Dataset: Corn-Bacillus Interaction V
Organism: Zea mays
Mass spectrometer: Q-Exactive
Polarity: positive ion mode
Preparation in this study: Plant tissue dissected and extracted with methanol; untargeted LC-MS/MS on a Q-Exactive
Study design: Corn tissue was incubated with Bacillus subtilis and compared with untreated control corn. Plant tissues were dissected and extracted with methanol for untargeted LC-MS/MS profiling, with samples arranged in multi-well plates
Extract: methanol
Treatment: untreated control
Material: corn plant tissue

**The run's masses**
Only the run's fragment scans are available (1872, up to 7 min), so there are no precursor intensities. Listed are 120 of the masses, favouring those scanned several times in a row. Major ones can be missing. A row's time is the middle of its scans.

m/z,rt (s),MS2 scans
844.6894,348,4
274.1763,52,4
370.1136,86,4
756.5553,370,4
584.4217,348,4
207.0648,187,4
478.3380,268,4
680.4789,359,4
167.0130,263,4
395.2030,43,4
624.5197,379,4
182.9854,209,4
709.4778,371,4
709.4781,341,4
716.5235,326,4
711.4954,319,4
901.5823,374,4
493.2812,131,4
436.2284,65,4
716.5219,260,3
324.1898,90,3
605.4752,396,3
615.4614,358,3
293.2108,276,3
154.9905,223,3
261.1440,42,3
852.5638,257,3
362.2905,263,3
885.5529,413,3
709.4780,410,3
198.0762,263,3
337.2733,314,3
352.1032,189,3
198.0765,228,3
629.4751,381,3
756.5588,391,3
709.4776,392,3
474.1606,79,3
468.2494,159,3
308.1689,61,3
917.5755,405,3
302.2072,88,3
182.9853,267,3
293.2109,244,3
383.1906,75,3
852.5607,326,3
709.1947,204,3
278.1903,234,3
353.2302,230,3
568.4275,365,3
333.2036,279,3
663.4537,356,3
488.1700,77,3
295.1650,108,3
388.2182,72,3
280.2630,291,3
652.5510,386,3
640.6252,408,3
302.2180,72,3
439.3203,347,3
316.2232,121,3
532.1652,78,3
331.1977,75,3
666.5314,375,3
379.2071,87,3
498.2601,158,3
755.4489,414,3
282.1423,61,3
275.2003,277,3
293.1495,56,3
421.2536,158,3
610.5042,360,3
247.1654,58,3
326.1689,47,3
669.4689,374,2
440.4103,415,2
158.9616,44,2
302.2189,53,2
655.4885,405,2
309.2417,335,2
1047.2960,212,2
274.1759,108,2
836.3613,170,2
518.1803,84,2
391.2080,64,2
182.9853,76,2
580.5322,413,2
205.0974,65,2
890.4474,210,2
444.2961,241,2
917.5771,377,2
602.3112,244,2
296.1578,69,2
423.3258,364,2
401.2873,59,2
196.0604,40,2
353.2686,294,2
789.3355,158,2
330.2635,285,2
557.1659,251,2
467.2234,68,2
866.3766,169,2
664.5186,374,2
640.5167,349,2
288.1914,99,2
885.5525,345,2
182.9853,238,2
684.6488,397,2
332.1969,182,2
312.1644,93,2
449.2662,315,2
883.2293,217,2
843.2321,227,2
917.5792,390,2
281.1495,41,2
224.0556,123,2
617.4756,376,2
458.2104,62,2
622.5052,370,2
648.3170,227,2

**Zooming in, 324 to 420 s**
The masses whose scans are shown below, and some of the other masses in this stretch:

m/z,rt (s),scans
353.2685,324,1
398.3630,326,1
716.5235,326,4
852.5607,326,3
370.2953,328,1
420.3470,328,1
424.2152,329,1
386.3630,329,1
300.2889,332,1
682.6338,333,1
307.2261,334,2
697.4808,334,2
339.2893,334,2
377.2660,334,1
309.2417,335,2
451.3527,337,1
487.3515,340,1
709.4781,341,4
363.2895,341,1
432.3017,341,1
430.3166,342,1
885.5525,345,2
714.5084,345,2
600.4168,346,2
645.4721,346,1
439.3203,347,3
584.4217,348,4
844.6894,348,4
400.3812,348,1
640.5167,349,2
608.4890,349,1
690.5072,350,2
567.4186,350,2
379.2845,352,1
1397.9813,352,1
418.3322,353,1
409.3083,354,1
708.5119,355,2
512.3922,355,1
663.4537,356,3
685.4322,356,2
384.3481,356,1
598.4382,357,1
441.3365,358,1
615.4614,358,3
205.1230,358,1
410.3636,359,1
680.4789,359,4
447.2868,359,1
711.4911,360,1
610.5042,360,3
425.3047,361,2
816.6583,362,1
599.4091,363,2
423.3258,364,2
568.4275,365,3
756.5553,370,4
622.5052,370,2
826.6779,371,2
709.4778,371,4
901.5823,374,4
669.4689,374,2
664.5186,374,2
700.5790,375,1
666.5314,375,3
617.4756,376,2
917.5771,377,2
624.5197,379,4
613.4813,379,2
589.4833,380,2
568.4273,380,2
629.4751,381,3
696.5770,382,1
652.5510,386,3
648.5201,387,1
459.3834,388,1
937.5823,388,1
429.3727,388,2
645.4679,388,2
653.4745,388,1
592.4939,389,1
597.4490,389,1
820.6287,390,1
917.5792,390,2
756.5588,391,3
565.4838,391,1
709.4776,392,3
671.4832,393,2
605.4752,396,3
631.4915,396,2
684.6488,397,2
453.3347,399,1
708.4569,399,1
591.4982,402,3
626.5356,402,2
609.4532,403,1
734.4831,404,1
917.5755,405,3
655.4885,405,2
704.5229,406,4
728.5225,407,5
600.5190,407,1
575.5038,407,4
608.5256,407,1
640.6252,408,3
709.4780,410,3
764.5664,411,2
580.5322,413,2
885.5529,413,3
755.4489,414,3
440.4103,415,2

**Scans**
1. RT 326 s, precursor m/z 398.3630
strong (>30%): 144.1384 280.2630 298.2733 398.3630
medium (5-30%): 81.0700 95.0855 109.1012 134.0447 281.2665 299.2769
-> Likely the lipid Cer 24:1;O2 (C24H47NO3, [M+H]+). Confidence 0.78.
Peak formulas, by exact mass:
  81.0700 C6H9+
  95.0855 C7H11+
  109.1012 C8H13+
  144.1384 C8H18NO+
  280.2630 C18H34NO+
  298.2733 C18H36NO2+
  398.3630 C24H48NO3+ precursor

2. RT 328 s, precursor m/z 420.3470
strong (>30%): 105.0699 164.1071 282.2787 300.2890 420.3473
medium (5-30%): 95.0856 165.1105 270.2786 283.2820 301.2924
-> Appears at about the same time as scan 1, and together they fit one molecule, C24H47NO3, as [M+H]+ there and [M+Na]+ here. Going by this scan only: Ion C26H46NO3+, likely [M+H]+ of C26H45NO3; structure open. Confidence 0.75.
Peak formulas, by exact mass:
  95.0856 C7H11+
  105.0699 C8H9+
  164.1071 C10H14NO+
  270.2786 C17H36NO+
  282.2787 C18H36NO+
  300.2890 C18H38NO2+
  420.3473 C26H46NO3+ precursor

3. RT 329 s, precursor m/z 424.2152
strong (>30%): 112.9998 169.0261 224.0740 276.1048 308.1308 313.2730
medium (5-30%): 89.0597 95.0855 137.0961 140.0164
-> Fragments with one fitting formula: 95.0855 C7H11+, 89.0597 C4H9O2+.

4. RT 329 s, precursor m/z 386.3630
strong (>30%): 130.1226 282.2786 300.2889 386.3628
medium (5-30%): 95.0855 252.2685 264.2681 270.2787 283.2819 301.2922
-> Ion C23H48NO3+, likely [M+H]+ of C23H47NO3; structure open. Confidence 0.74.
Peak formulas, by exact mass:
  95.0855 C7H11+
  130.1226 C7H16NO+
  252.2685 C17H34N+
  270.2787 C17H36NO+
  282.2786 C18H36NO+
  300.2889 C18H38NO2+ (C5H10O lost)
  386.3628 C23H48NO3+ precursor

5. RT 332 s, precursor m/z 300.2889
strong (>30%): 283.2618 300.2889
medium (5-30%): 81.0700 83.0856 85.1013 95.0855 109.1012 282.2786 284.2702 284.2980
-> Ion formula C18H38NO2+; adduct and structure open. Confidence 1.00.
Peak formulas, by exact mass:
  81.0700 C6H9+
  83.0856 C6H11+
  85.1013 C6H13+
  95.0855 C7H11+
  109.1012 C8H13+
  282.2786 C18H36NO+ (H2O lost)
  283.2618 C18H35O2+ (NH3 lost)
  300.2889 C18H38NO2+ precursor

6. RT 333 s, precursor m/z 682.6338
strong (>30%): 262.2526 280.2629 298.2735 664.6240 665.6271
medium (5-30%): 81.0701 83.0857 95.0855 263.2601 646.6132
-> Ion formula C42H84NO5+; adduct and structure open. Confidence 0.99.
Peak formulas, by exact mass:
  81.0701 C6H9+
  83.0857 C6H11+
  95.0855 C7H11+
  262.2526 C18H32N+
  280.2629 C18H34NO+
  298.2735 C18H36NO2+
  646.6132 C42H80NO3+ (2 H2O lost)
  664.6240 C42H82NO4+ (H2O lost)

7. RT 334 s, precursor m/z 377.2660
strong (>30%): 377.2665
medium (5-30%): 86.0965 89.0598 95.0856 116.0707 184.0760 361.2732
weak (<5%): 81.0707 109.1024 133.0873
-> Fragments with one fitting formula: 116.0707 C5H10NO2+, 95.0856 C7H11+, 89.0598 C4H9O2+, 86.0965 C5H12N+, 81.0707 C6H9+.

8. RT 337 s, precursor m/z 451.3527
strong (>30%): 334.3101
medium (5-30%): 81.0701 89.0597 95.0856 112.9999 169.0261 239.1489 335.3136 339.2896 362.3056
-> Ion C26H47N2O4+, likely [M+H]+ of C26H46N2O4; structure open. Confidence 0.94.
Peak formulas, by exact mass:
  81.0701 C6H9+
  95.0856 C7H11+
  334.3101 C22H40NO+
  339.2896 C21H39O3+
  362.3056 C23H40NO2+ (C3H7NO2 lost)

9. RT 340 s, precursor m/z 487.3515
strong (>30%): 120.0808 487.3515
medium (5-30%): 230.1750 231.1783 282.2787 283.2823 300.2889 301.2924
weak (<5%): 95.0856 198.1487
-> Ion C29H47N2O4+, likely [M+H]+ of C29H46N2O4; structure open. Confidence 0.78. Likely class: Carboxylic acids and derivatives.
Peak formulas, by exact mass:
  95.0856 C7H11+
  120.0808 C8H10N+
  198.1487 C11H20NO2+
  230.1750 C12H24NO3+
  282.2787 C18H36NO+
  300.2889 C18H38NO2+
  487.3515 C29H47N2O4+ precursor

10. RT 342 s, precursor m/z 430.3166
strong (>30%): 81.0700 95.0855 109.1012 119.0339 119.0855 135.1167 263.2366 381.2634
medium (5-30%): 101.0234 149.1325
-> Ion C23H44NO6+, likely [M+NH4]+ of C23H40O6; structure open. Confidence 0.97. Likely class: Fatty Acyls.
Peak formulas, by exact mass:
  81.0700 C6H9+
  95.0855 C7H11+
  101.0234 C4H5O3+
  109.1012 C8H13+
  119.0339 C4H7O4+
  119.0855 C9H11+
  135.1167 C10H15+
  149.1325 C11H17+
  263.2366 C18H31O+
  381.2634 C22H37O5+
Structure candidates for C23H40O6 [M+NH4]+, most likely first:
  COC(=O)CCCCCCCC=CCCCCCCCCOC(=O)CCC(=O)O (in silico): 0.12
  CCCCCC(OC(=O)CCCC(=O)O)C(O)CC=CCCCCCCCC=O: 0.05
  other: 0.83

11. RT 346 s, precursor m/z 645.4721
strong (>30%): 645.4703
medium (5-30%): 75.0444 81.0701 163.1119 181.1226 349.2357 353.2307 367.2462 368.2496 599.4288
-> Ion C37H66NaO7+, likely [M+Na]+ of C37H66O7; structure open. Confidence 0.93.
Peak formulas, by exact mass:
  75.0444 C3H7O2+
  81.0701 C6H9+
  163.1119 C11H15O+
  181.1226 C11H17O2+
  599.4288 C35H60NaO6+ (C2H6O lost)
  645.4703 C37H66NaO7+ precursor

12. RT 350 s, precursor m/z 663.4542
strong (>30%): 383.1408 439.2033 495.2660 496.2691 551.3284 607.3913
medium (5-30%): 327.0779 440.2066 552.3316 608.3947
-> Neutral formula C42H63O4P ([M+H]+); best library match Tris(2,4-di-tert-butylphenyl)phosphate, SMILES CC(C)(C)c1ccc(OP(=O)(Oc2ccc(C(C)(C)C)cc2C(C)(C)C)Oc2ccc(C(C)(C)C)cc2C(C)(C)C)c(C(C)(C)C)c1.
Peak formulas, by exact mass:
  327.0779 C18H16O4P+
  383.1408 C22H24O4P+
  439.2033 C26H32O4P+
  495.2660 C30H40O4P+
  551.3284 C34H48O4P+
  607.3913 C38H56O4P+ (C4H8 lost)

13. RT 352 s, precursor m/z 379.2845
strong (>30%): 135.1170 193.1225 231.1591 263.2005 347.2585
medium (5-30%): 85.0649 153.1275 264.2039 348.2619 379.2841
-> Ion C23H39O4+, likely [M+H]+ of C23H38O4; structure open. Confidence 0.94.
Peak formulas, by exact mass:
  85.0649 C5H9O+
  135.1170 C10H15+
  153.1275 C10H17O+
  193.1225 C12H17O2+
  231.1591 C12H23O4+
  263.2005 C17H27O2+
  347.2585 C22H35O3+ (CH4O lost)
  379.2841 C23H39O4+ precursor

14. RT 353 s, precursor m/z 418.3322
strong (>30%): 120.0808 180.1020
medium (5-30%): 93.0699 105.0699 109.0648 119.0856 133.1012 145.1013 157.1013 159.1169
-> Ion C26H44NO3+, likely [M+H]+ of C26H43NO3; structure open. Confidence 1.00.
Peak formulas, by exact mass:
  93.0699 C7H9+
  105.0699 C8H9+
  109.0648 C7H9O+
  119.0856 C9H11+
  120.0808 C8H10N+
  133.1012 C10H13+
  145.1013 C11H13+
  157.1013 C12H13+
  159.1169 C12H15+
  180.1020 C10H14NO2+

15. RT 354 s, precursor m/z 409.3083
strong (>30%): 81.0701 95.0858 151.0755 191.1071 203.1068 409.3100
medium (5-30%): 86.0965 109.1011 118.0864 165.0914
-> Fragments with one fitting formula: 118.0864 C5H12NO2+, 109.1011 C8H13+, 95.0858 C7H11+, 86.0965 C5H12N+, 81.0701 C6H9+.

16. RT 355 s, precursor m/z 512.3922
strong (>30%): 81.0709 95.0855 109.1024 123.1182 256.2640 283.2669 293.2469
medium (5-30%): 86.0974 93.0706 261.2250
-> Best ion formula, uncertain: C29H54NO6+. This scan alone may not settle the call. Confidence 0.72.
Peak formulas, by exact mass:
  81.0709 C6H9+
  93.0706 C7H9+
  95.0855 C7H11+
  256.2640 C16H34NO+
  293.2469 C19H33O2+

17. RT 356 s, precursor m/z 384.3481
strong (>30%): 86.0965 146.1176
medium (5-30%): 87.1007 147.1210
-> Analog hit: Leu-C16:0 | CCCCCCCCCCCCCCCC(=O)NC(CC(C)C)C(=O)O | [M+H]+ | delta +14.0157 | +CH2. Formula C23H45NO3, [M+H]+. Most simply one more CH2 (methylated form or homolog), position undetermined.
Peak formulas, by exact mass:
  86.0965 C5H12N+
  146.1176 C7H16NO2+

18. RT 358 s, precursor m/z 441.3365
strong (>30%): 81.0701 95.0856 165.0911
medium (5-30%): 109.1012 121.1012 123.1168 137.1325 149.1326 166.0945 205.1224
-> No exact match. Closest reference: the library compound, CC(C)=CCCC(C)=CCCC(C)=CCC=C(C)CCc1cc(O)cc(O)c1O ([M+H]+ 399.2894), shifted by +42.0470 (+C3H6). Likely C29H44O3, observed as [M+H]+. The scaffold is a hypothesis.
Peak formulas, by exact mass:
  81.0701 C6H9+
  95.0856 C7H11+
  109.1012 C8H13+
  121.1012 C9H13+
  123.1168 C9H15+
  137.1325 C10H17+
  149.1326 C11H17+
  165.0911 C10H13O2+
  205.1224 C13H17O2+

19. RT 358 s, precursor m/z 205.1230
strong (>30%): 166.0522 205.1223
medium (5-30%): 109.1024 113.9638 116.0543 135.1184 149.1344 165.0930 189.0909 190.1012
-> Ion formula C13H17O2+; adduct and structure open. May be an in-source fragment.

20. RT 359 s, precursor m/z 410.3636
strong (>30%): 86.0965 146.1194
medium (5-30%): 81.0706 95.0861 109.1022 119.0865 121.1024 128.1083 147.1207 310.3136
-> Fragments with one fitting formula: 119.0865 C9H11+, 95.0861 C7H11+, 86.0965 C5H12N+, 81.0706 C6H9+.

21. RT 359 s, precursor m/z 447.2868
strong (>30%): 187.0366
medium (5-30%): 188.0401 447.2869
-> Ion C28H40NaO3+, likely [M+Na]+ of C28H40O3; structure open. Confidence 0.91.
Peak formulas, by exact mass:
  187.0366 C9H8NaO3+
  447.2869 C28H40NaO3+ precursor

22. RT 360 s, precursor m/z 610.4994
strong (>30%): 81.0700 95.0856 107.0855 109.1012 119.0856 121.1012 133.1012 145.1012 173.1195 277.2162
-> Ion formula C36H68NO6+; adduct and structure open. Confidence 0.97.
Peak formulas, by exact mass:
  81.0700 C6H9+
  95.0856 C7H11+
  107.0855 C8H11+
  109.1012 C8H13+
  119.0856 C9H11+
  121.1012 C9H13+
  133.1012 C10H13+
  145.1012 C11H13+
  173.1195 C12H15N+•
  277.2162 C18H29O2+

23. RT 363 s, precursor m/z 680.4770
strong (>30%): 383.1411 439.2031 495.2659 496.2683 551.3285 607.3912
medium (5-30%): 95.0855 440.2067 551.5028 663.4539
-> This mass peaks at the same time as that of scan 12, and together they fit one molecule, C42H63O4P, as [M+H]+ there and [M+NH4]+ here. The ion is then C42H67NO4P+.
Peak formulas, by exact mass:
  95.0855 C7H11+
  383.1411 C22H24O4P+
  439.2031 C26H32O4P+
  495.2659 C30H40O4P+
  551.3285 C34H48O4P+
  551.5028 C38H65NO+•
  607.3912 C38H56O4P+ (C4H11N lost)
  663.4539 C42H64O4P+ (NH3 lost)

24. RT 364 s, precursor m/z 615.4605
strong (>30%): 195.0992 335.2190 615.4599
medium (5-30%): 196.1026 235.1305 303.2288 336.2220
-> Ion C36H64NaO6+, likely [M+Na]+ of C36H64O6; structure open. Confidence 0.92. Likely class: Fatty Acyls.
Peak formulas, by exact mass:
  195.0992 C9H16NaO3+
  235.1305 C12H20NaO3+
  303.2288 C18H32NaO2+
  335.2190 C18H32NaO4+
  615.4599 C36H64NaO6+ precursor

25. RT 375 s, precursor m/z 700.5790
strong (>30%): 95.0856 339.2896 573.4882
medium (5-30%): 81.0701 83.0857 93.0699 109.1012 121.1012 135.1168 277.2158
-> Fragments with one fitting formula: 135.1168 C10H15+, 121.1012 C9H13+, 109.1012 C8H13+, 95.0856 C7H11+, 93.0699 C7H9+, 83.0857 C6H11+, 81.0701 C6H9+.

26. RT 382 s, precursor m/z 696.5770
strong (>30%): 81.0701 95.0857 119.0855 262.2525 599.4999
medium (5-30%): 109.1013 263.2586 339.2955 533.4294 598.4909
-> Best ion formula, uncertain: C41H78NO7+. Confidence 0.50.
Peak formulas, by exact mass:
  81.0701 C6H9+
  95.0857 C7H11+
  109.1013 C8H13+
  119.0855 C9H11+
  262.2525 C18H32N+
  599.4999 C39H67O4+

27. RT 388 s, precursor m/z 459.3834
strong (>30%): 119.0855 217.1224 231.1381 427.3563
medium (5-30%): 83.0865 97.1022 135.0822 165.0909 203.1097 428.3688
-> Ion C30H51O3+, likely [M+H]+ of C30H50O3; structure open. Confidence 0.83.
Peak formulas, by exact mass:
  83.0865 C6H11+
  97.1022 C7H13+
  119.0855 C9H11+
  165.0909 C10H13O2+
  217.1224 C14H17O2+
  231.1381 C15H19O2+
  427.3563 C29H47O2+ (CH4O lost)

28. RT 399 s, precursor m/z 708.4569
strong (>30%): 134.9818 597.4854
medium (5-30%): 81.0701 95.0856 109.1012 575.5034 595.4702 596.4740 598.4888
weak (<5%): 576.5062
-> Fragments with one fitting formula: 109.1012 C8H13+, 95.0856 C7H11+, 81.0701 C6H9+.

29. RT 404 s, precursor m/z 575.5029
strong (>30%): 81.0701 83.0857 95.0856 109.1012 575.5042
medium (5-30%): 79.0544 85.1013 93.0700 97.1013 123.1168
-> Best ion formula, uncertain: C37H67O4+. This spectrum alone may not be enough to confirm it. Confidence 0.65.
Peak formulas, by exact mass:
  79.0544 C6H7+
  81.0701 C6H9+
  83.0857 C6H11+
  85.1013 C6H13+
  93.0700 C7H9+
  95.0856 C7H11+
  97.1013 C7H13+
  109.1012 C8H13+
  123.1168 C9H15+
  575.5042 C37H67O4+ precursor

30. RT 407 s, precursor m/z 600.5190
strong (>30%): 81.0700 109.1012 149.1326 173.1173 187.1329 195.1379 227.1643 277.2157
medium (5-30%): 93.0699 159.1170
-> Best ion formula, uncertain: C35H70NO6+. Confidence 0.59.
Peak formulas, by exact mass:
  81.0700 C6H9+
  93.0699 C7H9+
  109.1012 C8H13+
  149.1326 C11H17+
  159.1170 C12H15+
  173.1173 C9H17O3+
  187.1329 C10H19O3+
  195.1379 C12H19O2+
  227.1643 C13H23O3+
  277.2157 C18H29O2+

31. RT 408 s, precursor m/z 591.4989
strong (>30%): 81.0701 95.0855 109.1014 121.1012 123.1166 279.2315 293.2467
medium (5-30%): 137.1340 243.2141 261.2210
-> Best ion formula, uncertain: C37H67O5+. Confidence 0.80.
Peak formulas, by exact mass:
  81.0701 C6H9+
  95.0855 C7H11+
  109.1014 C8H13+
  121.1012 C9H13+
  123.1166 C9H15+
  261.2210 C18H29O+
  279.2315 C18H31O2+
  293.2467 C19H33O2+

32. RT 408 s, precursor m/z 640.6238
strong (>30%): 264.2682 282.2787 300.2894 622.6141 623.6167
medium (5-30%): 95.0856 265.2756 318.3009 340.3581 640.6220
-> Likely the lipid Cer 40:0;O3 (C40H81NO4, [M+H]+). Confidence 0.75.
Peak formulas, by exact mass:
  95.0856 C7H11+
  264.2682 C18H34N+
  282.2787 C18H36NO+
  300.2894 C18H38NO2+
  318.3009 C18H40NO3+
  340.3581 C22H46NO+
  622.6141 C40H80NO3+ (H2O lost)
  640.6220 C40H82NO4+ precursor

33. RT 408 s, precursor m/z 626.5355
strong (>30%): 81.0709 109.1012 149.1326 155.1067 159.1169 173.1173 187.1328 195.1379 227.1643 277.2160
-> Ion C37H72NO6+, likely [M+NH4]+ of C37H68O6; structure open. Confidence 0.77.
Peak formulas, by exact mass:
  81.0709 C6H9+
  109.1012 C8H13+
  149.1326 C11H17+
  155.1067 C9H15O2+
  159.1169 C12H15+
  173.1173 C9H17O3+
  187.1328 C10H19O3+
  195.1379 C12H19O2+
  227.1643 C13H23O3+
  277.2160 C18H29O2+

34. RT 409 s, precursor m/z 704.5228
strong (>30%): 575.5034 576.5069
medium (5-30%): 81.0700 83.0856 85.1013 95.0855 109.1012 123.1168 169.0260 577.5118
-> Ion C38H75NO8P+, likely [M+NH4]+ of C38H71O8P; structure open. Confidence 0.97.
Peak formulas, by exact mass:
  81.0700 C6H9+
  83.0856 C6H11+
  85.1013 C6H13+
  95.0855 C7H11+
  109.1012 C8H13+
  123.1168 C9H15+
  169.0260 C4H10O5P+
  575.5034 C37H67O4+

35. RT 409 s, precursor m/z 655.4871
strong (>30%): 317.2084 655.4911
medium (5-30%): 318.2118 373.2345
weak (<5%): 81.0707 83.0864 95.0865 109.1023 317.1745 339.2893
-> Best ion formula, uncertain: C39H68NaO6+.
Peak formulas, by exact mass:
  81.0707 C6H9+
  83.0864 C6H11+
  95.0865 C7H11+
  317.1745 C19H25O4+
  317.2084 C18H30NaO3+
  339.2893 C21H39O3+
  373.2345 C21H34NaO4+
  655.4911 C39H68NaO6+ precursor

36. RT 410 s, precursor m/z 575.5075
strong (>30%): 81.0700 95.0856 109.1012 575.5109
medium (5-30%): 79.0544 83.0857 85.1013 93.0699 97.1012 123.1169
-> Fragments with one fitting formula: 123.1169 C9H15+, 109.1012 C8H13+, 97.1012 C7H13+, 95.0856 C7H11+, 93.0699 C7H9+, 85.1013 C6H13+, 83.0857 C6H11+, 81.0700 C6H9+, 79.0544 C6H7+.

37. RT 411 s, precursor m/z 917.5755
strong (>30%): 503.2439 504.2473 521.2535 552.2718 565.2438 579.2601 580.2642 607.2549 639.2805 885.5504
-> Best ion formula, uncertain: C56H77N4O7+. Confidence 0.54.
Peak formulas, by exact mass:
  565.2438 C33H33N4O5+
  579.2601 C34H35N4O5+
  607.2549 C35H35N4O6+
  639.2805 C36H39N4O7+
  885.5504 C55H73N4O6+ (CH4O lost)
Structure candidates for C56H76N4O7 [M+H]+, most likely first:
  C=Cc1c(C)c2cc3nc(c4c5nc(cc6[nH]c(cc1[nH]2)c(C)c6CC)C(C)=C5C(=O)OC4(OC)C(=O)OC)C(CCC(=O)OCC=C(C)CCCC(C)CCCC(C)CCCC(C)C)C3C: 0.26
  C=Cc1c2[nH]c(c1C)C=C1N=C(C(=C(O)C(=O)OC)C3=NC(=CC4=NC(=C2)C(C)=C4CC)C(C)=C3C(=O)OC)C(CCC(=O)OCC=C(C)CCCC(C)CCCC(C)CCCC(C)C)C1C: 0.04
  other: 0.70

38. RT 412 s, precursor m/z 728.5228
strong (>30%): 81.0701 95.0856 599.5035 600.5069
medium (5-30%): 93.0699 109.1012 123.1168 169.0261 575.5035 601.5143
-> Best ion formula, uncertain: C40H75NO8P+. Confidence 0.79.
Peak formulas, by exact mass:
  81.0701 C6H9+
  93.0699 C7H9+
  95.0856 C7H11+
  109.1012 C8H13+
  123.1168 C9H15+
  169.0261 C4H10O5P+
  575.5035 C37H67O4+
  599.5035 C39H67O4+

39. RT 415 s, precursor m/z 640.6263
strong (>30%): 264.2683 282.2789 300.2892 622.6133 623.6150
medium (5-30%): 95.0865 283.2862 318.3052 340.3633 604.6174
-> Likely the lipid Cer 40:0;O3 (C40H81NO4, [M+H]+). Confidence 0.74.
Peak formulas, by exact mass:
  95.0865 C7H11+
  264.2683 C18H34N+
  282.2789 C18H36NO+
  300.2892 C18H38NO2+
  622.6133 C40H80NO3+ (H2O lost)

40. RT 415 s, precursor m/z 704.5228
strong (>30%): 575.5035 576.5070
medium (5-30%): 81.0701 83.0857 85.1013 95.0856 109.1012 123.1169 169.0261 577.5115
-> Ion C38H75NO8P+, likely [M+NH4]+ of C38H71O8P; structure open. Confidence 0.97. Likely class: Glycerophospholipids.
Peak formulas, by exact mass:
  81.0701 C6H9+
  83.0857 C6H11+
  85.1013 C6H13+
  95.0856 C7H11+
  109.1012 C8H13+
  123.1169 C9H15+
  169.0261 C4H10O5P+
  575.5035 C37H67O4+

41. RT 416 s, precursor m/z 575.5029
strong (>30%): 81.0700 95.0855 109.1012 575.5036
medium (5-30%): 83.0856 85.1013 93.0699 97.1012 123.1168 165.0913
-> Formula candidates: C37H67O4+ 0.83. If C37H67O4+: fragments: 165.0913 C10H13O2+, 123.1168 C9H15+, 109.1012 C8H13+, 97.1012 C7H13+, 95.0855 C7H11+, 93.0699 C7H9+, 85.1013 C6H13+, 83.0856 C6H11+, 81.0700 C6H9+.

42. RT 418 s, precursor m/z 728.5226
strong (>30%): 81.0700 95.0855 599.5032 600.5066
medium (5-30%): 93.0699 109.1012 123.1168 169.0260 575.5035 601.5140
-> [M+NH4]+ of C40H71O8P; probably CCCCCC=CCC=CCCCCCCCC(=O)OCC(COP(=O)(O)OC)OC(=O)CCCCCCCC=CCC=CCCCCC or a near isomer. Confidence 0.72.
Peak formulas, by exact mass:
  81.0700 C6H9+
  93.0699 C7H9+
  95.0855 C7H11+
  109.1012 C8H13+
  123.1168 C9H15+
  169.0260 C4H10O5P+
  575.5035 C37H67O4+
  599.5032 C39H67O4+

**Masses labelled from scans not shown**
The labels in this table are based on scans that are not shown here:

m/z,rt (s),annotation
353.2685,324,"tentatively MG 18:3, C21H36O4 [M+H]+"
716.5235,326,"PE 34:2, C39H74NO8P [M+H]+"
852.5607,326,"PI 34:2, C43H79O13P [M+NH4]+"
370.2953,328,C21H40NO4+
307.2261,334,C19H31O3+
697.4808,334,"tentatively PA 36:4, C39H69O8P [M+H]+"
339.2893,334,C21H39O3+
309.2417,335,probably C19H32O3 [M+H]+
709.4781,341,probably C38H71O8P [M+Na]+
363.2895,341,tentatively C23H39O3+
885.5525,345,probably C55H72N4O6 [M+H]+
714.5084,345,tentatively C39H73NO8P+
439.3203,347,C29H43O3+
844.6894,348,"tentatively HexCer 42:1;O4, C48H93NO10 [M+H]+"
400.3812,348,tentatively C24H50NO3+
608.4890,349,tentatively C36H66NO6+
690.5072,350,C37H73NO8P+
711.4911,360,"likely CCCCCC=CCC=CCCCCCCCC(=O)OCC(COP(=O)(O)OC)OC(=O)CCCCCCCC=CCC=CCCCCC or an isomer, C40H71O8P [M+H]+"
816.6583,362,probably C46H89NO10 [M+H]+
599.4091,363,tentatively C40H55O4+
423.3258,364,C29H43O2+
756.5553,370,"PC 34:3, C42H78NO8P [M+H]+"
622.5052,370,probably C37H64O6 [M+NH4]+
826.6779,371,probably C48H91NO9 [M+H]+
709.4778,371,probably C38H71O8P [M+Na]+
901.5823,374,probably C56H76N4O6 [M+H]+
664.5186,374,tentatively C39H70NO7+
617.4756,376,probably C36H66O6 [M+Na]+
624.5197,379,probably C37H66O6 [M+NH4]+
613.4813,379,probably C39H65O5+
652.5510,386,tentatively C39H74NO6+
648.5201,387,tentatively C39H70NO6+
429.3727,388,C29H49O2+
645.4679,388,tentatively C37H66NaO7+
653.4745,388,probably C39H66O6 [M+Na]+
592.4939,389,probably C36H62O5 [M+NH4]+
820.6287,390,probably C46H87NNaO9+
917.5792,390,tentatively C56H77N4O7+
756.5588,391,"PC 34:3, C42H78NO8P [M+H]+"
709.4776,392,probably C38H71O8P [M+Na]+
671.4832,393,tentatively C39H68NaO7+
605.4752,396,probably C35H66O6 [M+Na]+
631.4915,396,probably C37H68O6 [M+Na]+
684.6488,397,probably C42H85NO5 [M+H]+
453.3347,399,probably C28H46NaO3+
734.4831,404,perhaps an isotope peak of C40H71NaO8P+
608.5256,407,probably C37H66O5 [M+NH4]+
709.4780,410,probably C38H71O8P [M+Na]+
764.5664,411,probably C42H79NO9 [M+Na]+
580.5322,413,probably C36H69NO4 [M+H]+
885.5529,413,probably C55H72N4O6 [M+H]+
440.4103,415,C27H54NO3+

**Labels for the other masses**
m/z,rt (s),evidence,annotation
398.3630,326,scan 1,"likely Cer 24:1;O2, C24H47NO3 [M+H]+"
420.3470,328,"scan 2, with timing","probably C26H45NO3 [M+H]+, though it may just be [M+Na]+ of the molecule that gives 398.3630 (likely Cer 24:1;O2)"
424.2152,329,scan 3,unknown
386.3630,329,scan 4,probably C23H47NO3 [M+H]+
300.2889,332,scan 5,C18H38NO2+
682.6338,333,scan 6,C42H84NO5+
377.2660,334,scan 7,unknown
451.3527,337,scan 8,probably C26H46N2O4 [M+H]+
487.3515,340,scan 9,probably C29H46N2O4 [M+H]+
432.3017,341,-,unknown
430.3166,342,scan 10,probably C23H40O6 [M+NH4]+
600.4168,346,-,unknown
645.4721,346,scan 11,probably C37H66O7 [M+Na]+
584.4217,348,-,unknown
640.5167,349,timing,probably [M+NH4]+ of the molecule that gives 645.4721 (C37H66O7)
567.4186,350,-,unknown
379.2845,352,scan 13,probably C23H38O4 [M+H]+
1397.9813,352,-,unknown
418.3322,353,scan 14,probably C26H43NO3 [M+H]+
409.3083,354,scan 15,unknown
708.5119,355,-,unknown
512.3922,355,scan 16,tentatively C29H54NO6+
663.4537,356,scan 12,"putatively Tris(2,4-di-tert-butylphenyl)phosphate, C42H63O4P [M+H]+, usually a lab contaminant"
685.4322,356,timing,"probably [M+Na]+ of the molecule that gives 663.4537 (putatively Tris(2,4-di-tert-butylphenyl)phosphate), usually a lab contaminant"
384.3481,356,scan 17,probably C23H45NO3 [M+H]+
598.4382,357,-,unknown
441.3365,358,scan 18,probably C29H44O3 [M+H]+
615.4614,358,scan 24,probably C36H64O6 [M+Na]+
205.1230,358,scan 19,probably C13H17O2+
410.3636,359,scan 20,unknown
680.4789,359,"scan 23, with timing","probably [M+NH4]+ of the molecule that gives 663.4537 (putatively Tris(2,4-di-tert-butylphenyl)phosphate), usually a lab contaminant"
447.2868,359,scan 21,probably C28H40O3 [M+Na]+
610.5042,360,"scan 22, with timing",probably [M+NH4]+ of the molecule that gives 615.4614 (C36H64O6)
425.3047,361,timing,probably [M+H]+ of the molecule that gives 447.2868 (C28H40O3)
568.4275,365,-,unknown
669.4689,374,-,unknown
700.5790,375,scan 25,unknown
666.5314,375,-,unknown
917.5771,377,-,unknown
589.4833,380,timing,probably [M+H-H2O]+ of the molecule that gives 624.5197 (C37H66O6)
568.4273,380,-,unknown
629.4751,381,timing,probably [M+Na]+ of the molecule that gives 624.5197 (C37H66O6)
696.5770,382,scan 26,tentatively C41H78NO7+
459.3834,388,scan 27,probably C30H50O3 [M+H]+
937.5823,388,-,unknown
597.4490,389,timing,probably [M+Na]+ of the molecule that gives 592.4939 (C36H62O5)
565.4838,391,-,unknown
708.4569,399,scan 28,unknown
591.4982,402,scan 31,tentatively C37H67O5+
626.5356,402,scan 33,probably C37H68O6 [M+NH4]+
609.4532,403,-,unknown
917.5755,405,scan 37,tentatively C56H77N4O7+
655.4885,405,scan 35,tentatively C39H68NaO6+
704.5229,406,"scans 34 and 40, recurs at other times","probably C38H71O8P [M+NH4]+ (perhaps background, or a peak's tail)"
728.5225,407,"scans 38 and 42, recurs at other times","likely CCCCCC=CCC=CCCCCCCCC(=O)OCC(COP(=O)(O)OC)OC(=O)CCCCCCCC=CCC=CCCCCC or an isomer, C40H71O8P [M+NH4]+ (perhaps background, or a peak's tail)"
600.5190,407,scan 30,tentatively C35H70NO6+
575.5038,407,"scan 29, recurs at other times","tentatively C37H67O4+ (perhaps background, or a peak's tail)"
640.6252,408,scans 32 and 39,"likely Cer 40:0;O3, C40H81NO4 [M+H]+"
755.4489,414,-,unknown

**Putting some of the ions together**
- At 346 s, 2 masses probably come from one molecule, C37H66O7: 645.4721 [M+Na]+ and 640.5167 [M+NH4]+.
- At 356 s, 3 masses probably come from one molecule, putatively Tris(2,4-di-tert-butylphenyl)phosphate (C42H63O4P), usually a lab contaminant: 663.4537 [M+H]+, 685.4322 [M+Na]+ and 680.4789 [M+NH4]+.
- At 358 s, 2 masses probably come from one molecule, C36H64O6: 615.4614 [M+Na]+ and 610.5042 [M+NH4]+.
- At 359 s, 2 masses probably come from one molecule, C28H40O3: 447.2868 [M+Na]+ and 425.3047 [M+H]+.
- At 379 s, 3 masses probably come from one molecule, C37H66O6: 624.5197 [M+NH4]+, 629.4751 [M+Na]+ and 589.4833 [M+H-H2O]+.
- At 389 s, 2 masses probably come from one molecule, C36H62O5: 592.4939 [M+NH4]+ and 597.4490 [M+Na]+.